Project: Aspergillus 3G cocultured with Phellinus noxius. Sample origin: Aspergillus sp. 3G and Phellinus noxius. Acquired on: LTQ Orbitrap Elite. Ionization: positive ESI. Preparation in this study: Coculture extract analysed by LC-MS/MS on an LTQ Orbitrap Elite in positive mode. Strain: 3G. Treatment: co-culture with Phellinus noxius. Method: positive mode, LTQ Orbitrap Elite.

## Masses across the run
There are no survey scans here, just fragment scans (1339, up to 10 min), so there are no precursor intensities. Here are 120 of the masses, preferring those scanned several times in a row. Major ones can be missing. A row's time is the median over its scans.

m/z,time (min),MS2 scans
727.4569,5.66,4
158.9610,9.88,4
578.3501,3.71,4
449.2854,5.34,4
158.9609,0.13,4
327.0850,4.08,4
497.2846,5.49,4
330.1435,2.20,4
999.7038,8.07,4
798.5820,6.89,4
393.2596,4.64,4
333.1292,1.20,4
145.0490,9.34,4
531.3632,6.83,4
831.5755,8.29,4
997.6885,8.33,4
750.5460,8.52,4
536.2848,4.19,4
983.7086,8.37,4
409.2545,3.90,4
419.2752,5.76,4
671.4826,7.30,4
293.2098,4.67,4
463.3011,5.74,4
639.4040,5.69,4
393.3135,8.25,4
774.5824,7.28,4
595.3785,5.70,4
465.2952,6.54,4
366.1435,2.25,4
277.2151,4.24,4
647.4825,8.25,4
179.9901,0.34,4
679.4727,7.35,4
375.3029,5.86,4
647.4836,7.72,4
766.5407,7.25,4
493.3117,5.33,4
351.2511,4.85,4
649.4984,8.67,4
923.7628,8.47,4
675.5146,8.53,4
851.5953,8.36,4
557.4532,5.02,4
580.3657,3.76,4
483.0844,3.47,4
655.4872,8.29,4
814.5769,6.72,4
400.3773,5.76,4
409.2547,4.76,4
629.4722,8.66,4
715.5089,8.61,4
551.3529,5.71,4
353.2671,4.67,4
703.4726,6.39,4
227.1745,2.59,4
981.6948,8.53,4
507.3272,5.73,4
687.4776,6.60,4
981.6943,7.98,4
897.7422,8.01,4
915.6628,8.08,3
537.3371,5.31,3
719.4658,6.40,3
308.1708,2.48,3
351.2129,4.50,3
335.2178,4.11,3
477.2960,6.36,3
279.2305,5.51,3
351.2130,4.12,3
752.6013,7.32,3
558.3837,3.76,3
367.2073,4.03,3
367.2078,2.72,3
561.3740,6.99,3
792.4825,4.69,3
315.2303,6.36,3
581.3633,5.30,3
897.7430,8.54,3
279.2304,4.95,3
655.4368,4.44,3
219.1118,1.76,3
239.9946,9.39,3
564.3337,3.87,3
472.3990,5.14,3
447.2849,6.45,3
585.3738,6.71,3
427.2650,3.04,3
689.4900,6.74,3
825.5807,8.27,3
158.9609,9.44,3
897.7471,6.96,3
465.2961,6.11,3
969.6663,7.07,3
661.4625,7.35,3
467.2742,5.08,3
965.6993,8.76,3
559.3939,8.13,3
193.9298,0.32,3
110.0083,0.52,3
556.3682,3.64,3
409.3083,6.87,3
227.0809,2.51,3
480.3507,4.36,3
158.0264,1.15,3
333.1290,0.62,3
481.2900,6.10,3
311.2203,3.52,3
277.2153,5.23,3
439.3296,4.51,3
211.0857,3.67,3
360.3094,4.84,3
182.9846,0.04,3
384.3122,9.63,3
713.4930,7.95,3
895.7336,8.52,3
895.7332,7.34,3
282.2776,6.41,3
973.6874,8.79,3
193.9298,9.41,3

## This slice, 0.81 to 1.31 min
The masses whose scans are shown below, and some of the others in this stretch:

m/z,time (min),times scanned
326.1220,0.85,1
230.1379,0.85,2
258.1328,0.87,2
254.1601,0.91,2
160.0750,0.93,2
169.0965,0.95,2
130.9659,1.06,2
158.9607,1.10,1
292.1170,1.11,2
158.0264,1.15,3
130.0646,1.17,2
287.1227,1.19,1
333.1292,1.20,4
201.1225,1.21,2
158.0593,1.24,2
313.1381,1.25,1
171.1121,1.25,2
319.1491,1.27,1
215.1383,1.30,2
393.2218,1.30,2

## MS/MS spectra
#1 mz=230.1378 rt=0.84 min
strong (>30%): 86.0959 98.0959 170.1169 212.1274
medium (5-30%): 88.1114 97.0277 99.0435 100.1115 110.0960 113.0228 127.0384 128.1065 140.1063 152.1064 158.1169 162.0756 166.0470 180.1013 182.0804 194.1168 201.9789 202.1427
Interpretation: Ion formula C11H20NO4+; adduct and structure open. Confidence 0.99.
Fragment ions: 212.1274 C11H18NO3+ loss of H2O; 202.1427 C10H20NO3+ loss of CO; 194.1168 C11H16NO2+ loss of 2 H2O; 182.0804 C9H12NO3+; 180.1013 C10H14NO2+; 170.1169 C9H16NO2+ loss of C2H4O2; 162.0756 C6H12NO4+ loss of C5H8; 158.1169 C8H16NO2+ loss of C3H4O2; 152.1064 C9H14NO+ loss of C2H6O3; 140.1063 C8H14NO+ loss of C3H6O3; 128.1065 C7H14NO+; 127.0384 C6H7O3+; 113.0228 C5H5O3+; 110.0960 C7H12N+; 100.1115 C6H14N+; 99.0435 C5H7O2+; 98.0959 C6H12N+; 97.0277 C5H5O2+; 88.1114 C5H14N+; 86.0959 C5H12N+

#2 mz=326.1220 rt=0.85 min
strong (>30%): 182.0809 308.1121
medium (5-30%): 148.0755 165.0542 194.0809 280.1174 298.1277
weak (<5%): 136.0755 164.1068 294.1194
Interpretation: Ion formula C15H20NO7+; adduct and structure open. Confidence 0.98.
Fragment ions: 308.1121 C15H18NO6+ loss of H2O; 298.1277 C14H20NO6+ loss of CO; 280.1174 C14H18NO5+ loss of CH2O2; 194.0809 C10H12NO3+; 182.0809 C9H12NO3+; 165.0542 C9H9O3+; 148.0755 C9H10NO+

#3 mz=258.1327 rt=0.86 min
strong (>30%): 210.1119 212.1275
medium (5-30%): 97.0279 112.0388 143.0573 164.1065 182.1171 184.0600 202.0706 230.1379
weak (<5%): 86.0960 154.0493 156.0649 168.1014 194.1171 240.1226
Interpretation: Ion formula C12H20NO5+; adduct and structure open. Confidence 0.99.
Fragment ions: 230.1379 C11H20NO4+ loss of CO; 212.1275 C11H18NO3+ loss of CH2O2; 210.1119 C11H16NO3+ loss of CH4O2; 202.0706 C8H12NO5+ loss of C4H8; 184.0600 C8H10NO4+ loss of C4H10O; 182.1171 C10H16NO2+ loss of C2H4O3; 164.1065 C10H14NO+ loss of C2H6O4; 112.0388 C5H6NO2+; 97.0279 C5H5O2+

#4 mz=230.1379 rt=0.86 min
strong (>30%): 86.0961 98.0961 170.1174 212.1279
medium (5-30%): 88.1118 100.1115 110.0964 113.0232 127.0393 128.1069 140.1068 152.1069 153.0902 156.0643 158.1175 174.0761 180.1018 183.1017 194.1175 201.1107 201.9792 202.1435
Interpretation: Ion formula C11H20NO4+; adduct and structure open. Confidence 0.99.
Fragment ions: 212.1279 C11H18NO3+ loss of H2O; 202.1435 C10H20NO3+ loss of CO; 194.1175 C11H16NO2+ loss of 2 H2O; 183.1017 C10H15O3+ loss of CH5NO; 180.1018 C10H14NO2+; 174.0761 C7H12NO4+ loss of C4H8; 170.1174 C9H16NO2+ loss of C2H4O2; 158.1175 C8H16NO2+ loss of C3H4O2; 156.0643 C7H10NO3+ loss of C4H10O; 153.0902 C9H13O2+ loss of C2H7NO2; 152.1069 C9H14NO+ loss of C2H6O3; 140.1068 C8H14NO+ loss of C3H6O3; 128.1069 C7H14NO+; 127.0393 C6H7O3+; 113.0232 C5H5O3+; 110.0964 C7H12N+; 100.1115 C6H14N+; 98.0961 C6H12N+; 88.1118 C5H14N+; 86.0961 C5H12N+

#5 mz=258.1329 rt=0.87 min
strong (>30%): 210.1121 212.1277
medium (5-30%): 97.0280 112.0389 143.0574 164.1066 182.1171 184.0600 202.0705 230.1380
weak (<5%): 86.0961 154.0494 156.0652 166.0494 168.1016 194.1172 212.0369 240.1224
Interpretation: Ion formula C12H20NO5+; adduct and structure open. Confidence 0.99.
Fragment ions: 230.1380 C11H20NO4+ loss of CO; 212.1277 C11H18NO3+ loss of CH2O2; 210.1121 C11H16NO3+ loss of CH4O2; 202.0705 C8H12NO5+ loss of C4H8; 194.1172 C11H16NO2+ loss of CH2O2 + H2O; 184.0600 C8H10NO4+ loss of C4H10O; 182.1171 C10H16NO2+ loss of C2H4O3; 164.1066 C10H14NO+ loss of C2H6O4; 156.0652 C7H10NO3+; 154.0494 C7H8NO3+; 112.0389 C5H6NO2+; 97.0280 C5H5O2+

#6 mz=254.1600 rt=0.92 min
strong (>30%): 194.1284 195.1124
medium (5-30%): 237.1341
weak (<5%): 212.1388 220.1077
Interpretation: Tentatively Verpacamide A, NC(N)=NCCCC1NC(=O)C2CCCN2C1=O or a related isomer (C11H19N5O2, [M+H]+). Confidence 0.59.
Fragment ions: 237.1341 C11H17N4O2+ loss of NH3; 195.1124 C10H15N2O2+ loss of CH5N3; 194.1284 C10H16N3O+ loss of CH4N2O

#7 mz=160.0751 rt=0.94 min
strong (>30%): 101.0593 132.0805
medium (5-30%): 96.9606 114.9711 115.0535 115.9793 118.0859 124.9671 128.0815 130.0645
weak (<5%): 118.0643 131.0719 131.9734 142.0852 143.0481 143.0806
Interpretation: Likely formula C10H9NO ([M+H]+, ion C10H10NO+). Much of the strong signal is not assigned to this ion.

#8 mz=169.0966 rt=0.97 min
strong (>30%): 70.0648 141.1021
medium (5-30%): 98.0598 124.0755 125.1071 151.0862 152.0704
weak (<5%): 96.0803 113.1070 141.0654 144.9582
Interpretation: Tentatively Cyclo(-Ala-Pro), CC1N=C(O)C2CCCN2C1=O (C8H12N2O2, [M+H]+). Confidence 0.66.
Fragment ions: 152.0704 C8H10NO2+ loss of NH3; 151.0862 C8H11N2O+ loss of H2O; 141.1021 C7H13N2O+ loss of CO; 125.1071 C7H13N2+ loss of CO2; 124.0755 C7H10NO+ loss of CH3NO; 113.1070 C6H13N2+ loss of C2O2; 98.0598 C5H8NO+ loss of C3H5NO; 70.0648 C4H8N+ loss of C4H5NO2
Structure candidates for C8H12N2O2 [M+H]+, most likely first: Cyclo(-Ala-Pro), CC1N=C(O)C2CCCN2C1=O, p=0.66; CC1C(=O)NC(=O)C2CCCN12, p=0.03; none of these, p=0.31

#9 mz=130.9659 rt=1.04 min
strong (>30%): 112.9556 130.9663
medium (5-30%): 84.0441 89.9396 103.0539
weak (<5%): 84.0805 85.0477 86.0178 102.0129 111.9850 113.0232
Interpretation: Likely iron adduct ion: FeC2H5NO2+. Confidence 0.95.

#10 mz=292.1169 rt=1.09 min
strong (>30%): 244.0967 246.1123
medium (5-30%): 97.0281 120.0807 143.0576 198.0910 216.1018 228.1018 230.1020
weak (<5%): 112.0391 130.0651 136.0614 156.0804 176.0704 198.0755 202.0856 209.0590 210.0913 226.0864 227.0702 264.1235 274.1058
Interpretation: Ion formula probably C15H18NO5+. Confidence 0.78.
Fragment ions: 246.1123 C14H16NO3+ loss of CH2O2; 244.0967 C14H14NO3+ loss of CH4O2; 228.1018 C14H14NO2+ loss of CH2O2 + H2O; 227.0702 C14H11O3+; 226.0864 C14H12NO2+; 216.1018 C13H14NO2+ loss of C2H4O3; 198.0910 C13H12NO+ loss of C2H6O4; 120.0807 C8H10N+; 112.0391 C5H6NO2+; 97.0281 C5H5O2+

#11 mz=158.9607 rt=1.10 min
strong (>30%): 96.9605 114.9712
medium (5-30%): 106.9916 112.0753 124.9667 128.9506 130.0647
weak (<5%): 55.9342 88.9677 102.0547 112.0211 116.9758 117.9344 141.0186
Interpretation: Reads as inorganic or metal-containing ion. Confidence 0.80.

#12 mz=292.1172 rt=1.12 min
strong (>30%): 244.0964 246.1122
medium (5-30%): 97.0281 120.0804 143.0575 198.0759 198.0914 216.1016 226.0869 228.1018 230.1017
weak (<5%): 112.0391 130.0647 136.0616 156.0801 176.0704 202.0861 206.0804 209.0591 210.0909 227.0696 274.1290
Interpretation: Ion formula probably C15H18NO5+. Confidence 0.78.
Fragment ions: 246.1122 C14H16NO3+ loss of CH2O2; 244.0964 C14H14NO3+ loss of CH4O2; 228.1018 C14H14NO2+ loss of CH2O2 + H2O; 216.1016 C13H14NO2+ loss of C2H4O3; 198.0914 C13H12NO+ loss of C2H6O4; 198.0759 C9H12NO4+ loss of C6H6O; 176.0704 C10H10NO2+; 120.0804 C8H10N+; 97.0281 C5H5O2+

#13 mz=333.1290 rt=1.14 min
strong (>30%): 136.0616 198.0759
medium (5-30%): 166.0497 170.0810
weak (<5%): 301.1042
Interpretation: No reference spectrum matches. Formula candidates: C14H17N6O4+, score 0.69. If right, neutral C14H16N6O4, [M+H]+. If C14H17N6O4+: fragment formulas: 301.1042 C13H13N6O3+, 198.0759 C9H12NO4+, 170.0810 C8H12NO3+, 166.0497 C8H8NO3+, 136.0616 C5H6N5+.

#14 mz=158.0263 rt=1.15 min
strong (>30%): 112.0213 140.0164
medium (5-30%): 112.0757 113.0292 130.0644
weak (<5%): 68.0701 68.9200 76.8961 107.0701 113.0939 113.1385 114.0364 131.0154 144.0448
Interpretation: Likely formula C6H7NO2S ([M+H]+, ion C6H8NO2S+). Confidence 0.96.
Fragment ions: 140.0164 C6H6NOS+ loss of H2O; 112.0213 C5H6NS+ loss of CH2O2

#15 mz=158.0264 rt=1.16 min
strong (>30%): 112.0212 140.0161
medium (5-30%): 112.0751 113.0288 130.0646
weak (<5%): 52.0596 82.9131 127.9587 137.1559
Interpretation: Likely formula C6H7NO2S ([M+H]+, ion C6H8NO2S+). Confidence 0.97.
Fragment ions: 140.0161 C6H6NOS+ loss of H2O; 112.0212 C5H6NS+ loss of CH2O2

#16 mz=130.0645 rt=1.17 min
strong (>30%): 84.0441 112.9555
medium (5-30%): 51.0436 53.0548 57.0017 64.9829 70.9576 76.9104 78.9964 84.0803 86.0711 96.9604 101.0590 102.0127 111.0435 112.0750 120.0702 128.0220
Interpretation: Ion formula probably C9H8N+. Possibly formed in the source. Much of the strong signal is not assigned to this ion.

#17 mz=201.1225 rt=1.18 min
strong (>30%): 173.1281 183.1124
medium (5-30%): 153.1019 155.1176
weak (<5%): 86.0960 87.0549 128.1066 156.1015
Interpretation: Likely formula C9H16N2O3 ([M+H]+, ion C9H17N2O3+). Confidence 0.84.
Fragment ions: 183.1124 C9H15N2O2+ loss of H2O; 173.1281 C8H17N2O2+ loss of CO; 156.1015 C8H14NO2+ loss of CH3NO; 155.1176 C8H15N2O+ loss of CH2O2; 153.1019 C8H13N2O+ loss of CH4O2
Structure candidates for C9H16N2O3 [M+H]+, most likely first: Cyclo-(Ile-Ser), CCC(C)C1NC(=O)C(CO)NC1=O, p=0.06; CC(C)CC1N=C(O)C(CO)N=C1O, p=0.06; none of these, p=0.88

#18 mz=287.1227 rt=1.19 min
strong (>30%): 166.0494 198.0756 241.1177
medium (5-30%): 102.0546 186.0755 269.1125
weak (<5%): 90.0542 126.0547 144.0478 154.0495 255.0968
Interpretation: Likely formula C12H18N2O6 ([M+H]+, ion C12H19N2O6+). Confidence 0.99. Class: Carboxylic acids and derivatives.
Fragment ions: 269.1125 C12H17N2O5+ loss of H2O; 241.1177 C11H17N2O4+ loss of CH2O2; 198.0756 C9H12NO4+ loss of C3H7NO2; 186.0755 C8H12NO4+; 166.0494 C8H8NO3+; 154.0495 C7H8NO3+; 126.0547 C6H8NO2+; 102.0546 C4H8NO2+

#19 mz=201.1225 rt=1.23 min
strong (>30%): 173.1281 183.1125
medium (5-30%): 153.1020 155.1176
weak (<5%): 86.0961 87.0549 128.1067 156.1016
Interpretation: Likely formula C9H16N2O3 ([M+H]+, ion C9H17N2O3+). Confidence 0.84.
Fragment ions: 183.1125 C9H15N2O2+ loss of H2O; 173.1281 C8H17N2O2+ loss of CO; 156.1016 C8H14NO2+ loss of CH3NO; 155.1176 C8H15N2O+ loss of CH2O2; 153.1020 C8H13N2O+ loss of CH4O2
Structure candidates for C9H16N2O3 [M+H]+, most likely first: Cyclo-(Ile-Ser), CCC(C)C1NC(=O)C(CO)NC1=O, p=0.06; CC(C)CC1N=C(O)C(CO)N=C1O, p=0.06; none of these, p=0.88

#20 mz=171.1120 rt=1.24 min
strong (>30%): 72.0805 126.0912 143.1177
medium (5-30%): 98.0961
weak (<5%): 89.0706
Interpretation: Ion formula C8H15N2O2+; adduct and structure open. Confidence 1.00.
Fragment ions: 143.1177 C7H15N2O+ loss of CO; 126.0912 C7H12NO+ loss of CH3NO; 98.0961 C6H12N+ loss of C2H3NO2; 72.0805 C4H10N+ loss of C4H5NO2

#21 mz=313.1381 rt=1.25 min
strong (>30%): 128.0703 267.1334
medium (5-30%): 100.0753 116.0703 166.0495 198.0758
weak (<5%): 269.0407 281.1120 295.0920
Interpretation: Likely formula C14H20N2O6 ([M+H]+, ion C14H21N2O6+). Confidence 0.99.
Fragment ions: 267.1334 C13H19N2O4+ loss of CH2O2; 198.0758 C9H12NO4+; 166.0495 C8H8NO3+; 128.0703 C6H10NO2+; 116.0703 C5H10NO2+; 100.0753 C5H10NO+

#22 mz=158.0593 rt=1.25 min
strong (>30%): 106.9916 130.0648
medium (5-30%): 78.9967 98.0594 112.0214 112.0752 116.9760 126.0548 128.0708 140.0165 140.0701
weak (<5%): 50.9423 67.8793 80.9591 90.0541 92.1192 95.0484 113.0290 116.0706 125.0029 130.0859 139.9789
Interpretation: Ion formula C10H8NO+; adduct and structure open. Much of the strong signal is not assigned to this ion.

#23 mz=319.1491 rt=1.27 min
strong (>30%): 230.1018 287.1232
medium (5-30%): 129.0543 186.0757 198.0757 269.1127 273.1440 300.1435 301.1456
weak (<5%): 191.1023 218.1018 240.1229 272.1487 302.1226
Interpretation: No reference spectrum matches. Formula candidates: C13H23N2O7+, score 0.79. If right, neutral C13H22N2O7, [M+H]+. If C13H23N2O7+: assigned ions: 287.1232 C12H19N2O6+, 273.1440 C12H21N2O5+, 269.1127 C12H17N2O5+, 230.1018 C10H16NO5+, 198.0757 C9H12NO4+, 186.0757 C8H12NO4+, 129.0543 C6H9O3+. Mass differences fit CH4O to 287.1232, CH2O2 to 273.1440.

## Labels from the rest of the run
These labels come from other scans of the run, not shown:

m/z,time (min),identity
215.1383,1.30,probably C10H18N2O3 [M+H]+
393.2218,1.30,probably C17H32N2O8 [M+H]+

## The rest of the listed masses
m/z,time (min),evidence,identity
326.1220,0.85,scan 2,C15H20NO7+
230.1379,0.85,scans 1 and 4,C11H20NO4+
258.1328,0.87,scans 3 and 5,C12H20NO5+
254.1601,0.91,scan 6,"tentatively Verpacamide A or an isomer, C11H19N5O2 [M+H]+"
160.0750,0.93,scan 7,probably C10H9NO [M+H]+ (the spectrum may be mixed)
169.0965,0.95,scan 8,"tentatively Cyclo(-Ala-Pro), C8H12N2O2 [M+H]+"
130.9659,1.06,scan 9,probably an iron adduct ion
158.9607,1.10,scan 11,probably an inorganic or metal-containing ion
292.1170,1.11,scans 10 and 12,tentatively C15H18NO5+
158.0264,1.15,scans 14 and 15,probably C6H7NO2S [M+H]+
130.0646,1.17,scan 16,tentatively C9H8N+ (the spectrum may be mixed)
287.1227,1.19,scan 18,probably C12H18N2O6 [M+H]+
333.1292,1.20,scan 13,unknown
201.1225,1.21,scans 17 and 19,probably C9H16N2O3 [M+H]+
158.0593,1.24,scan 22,probably C10H8NO+ (the spectrum may be mixed)
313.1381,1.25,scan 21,probably C14H20N2O6 [M+H]+
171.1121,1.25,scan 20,C8H15N2O2+
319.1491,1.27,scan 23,unknown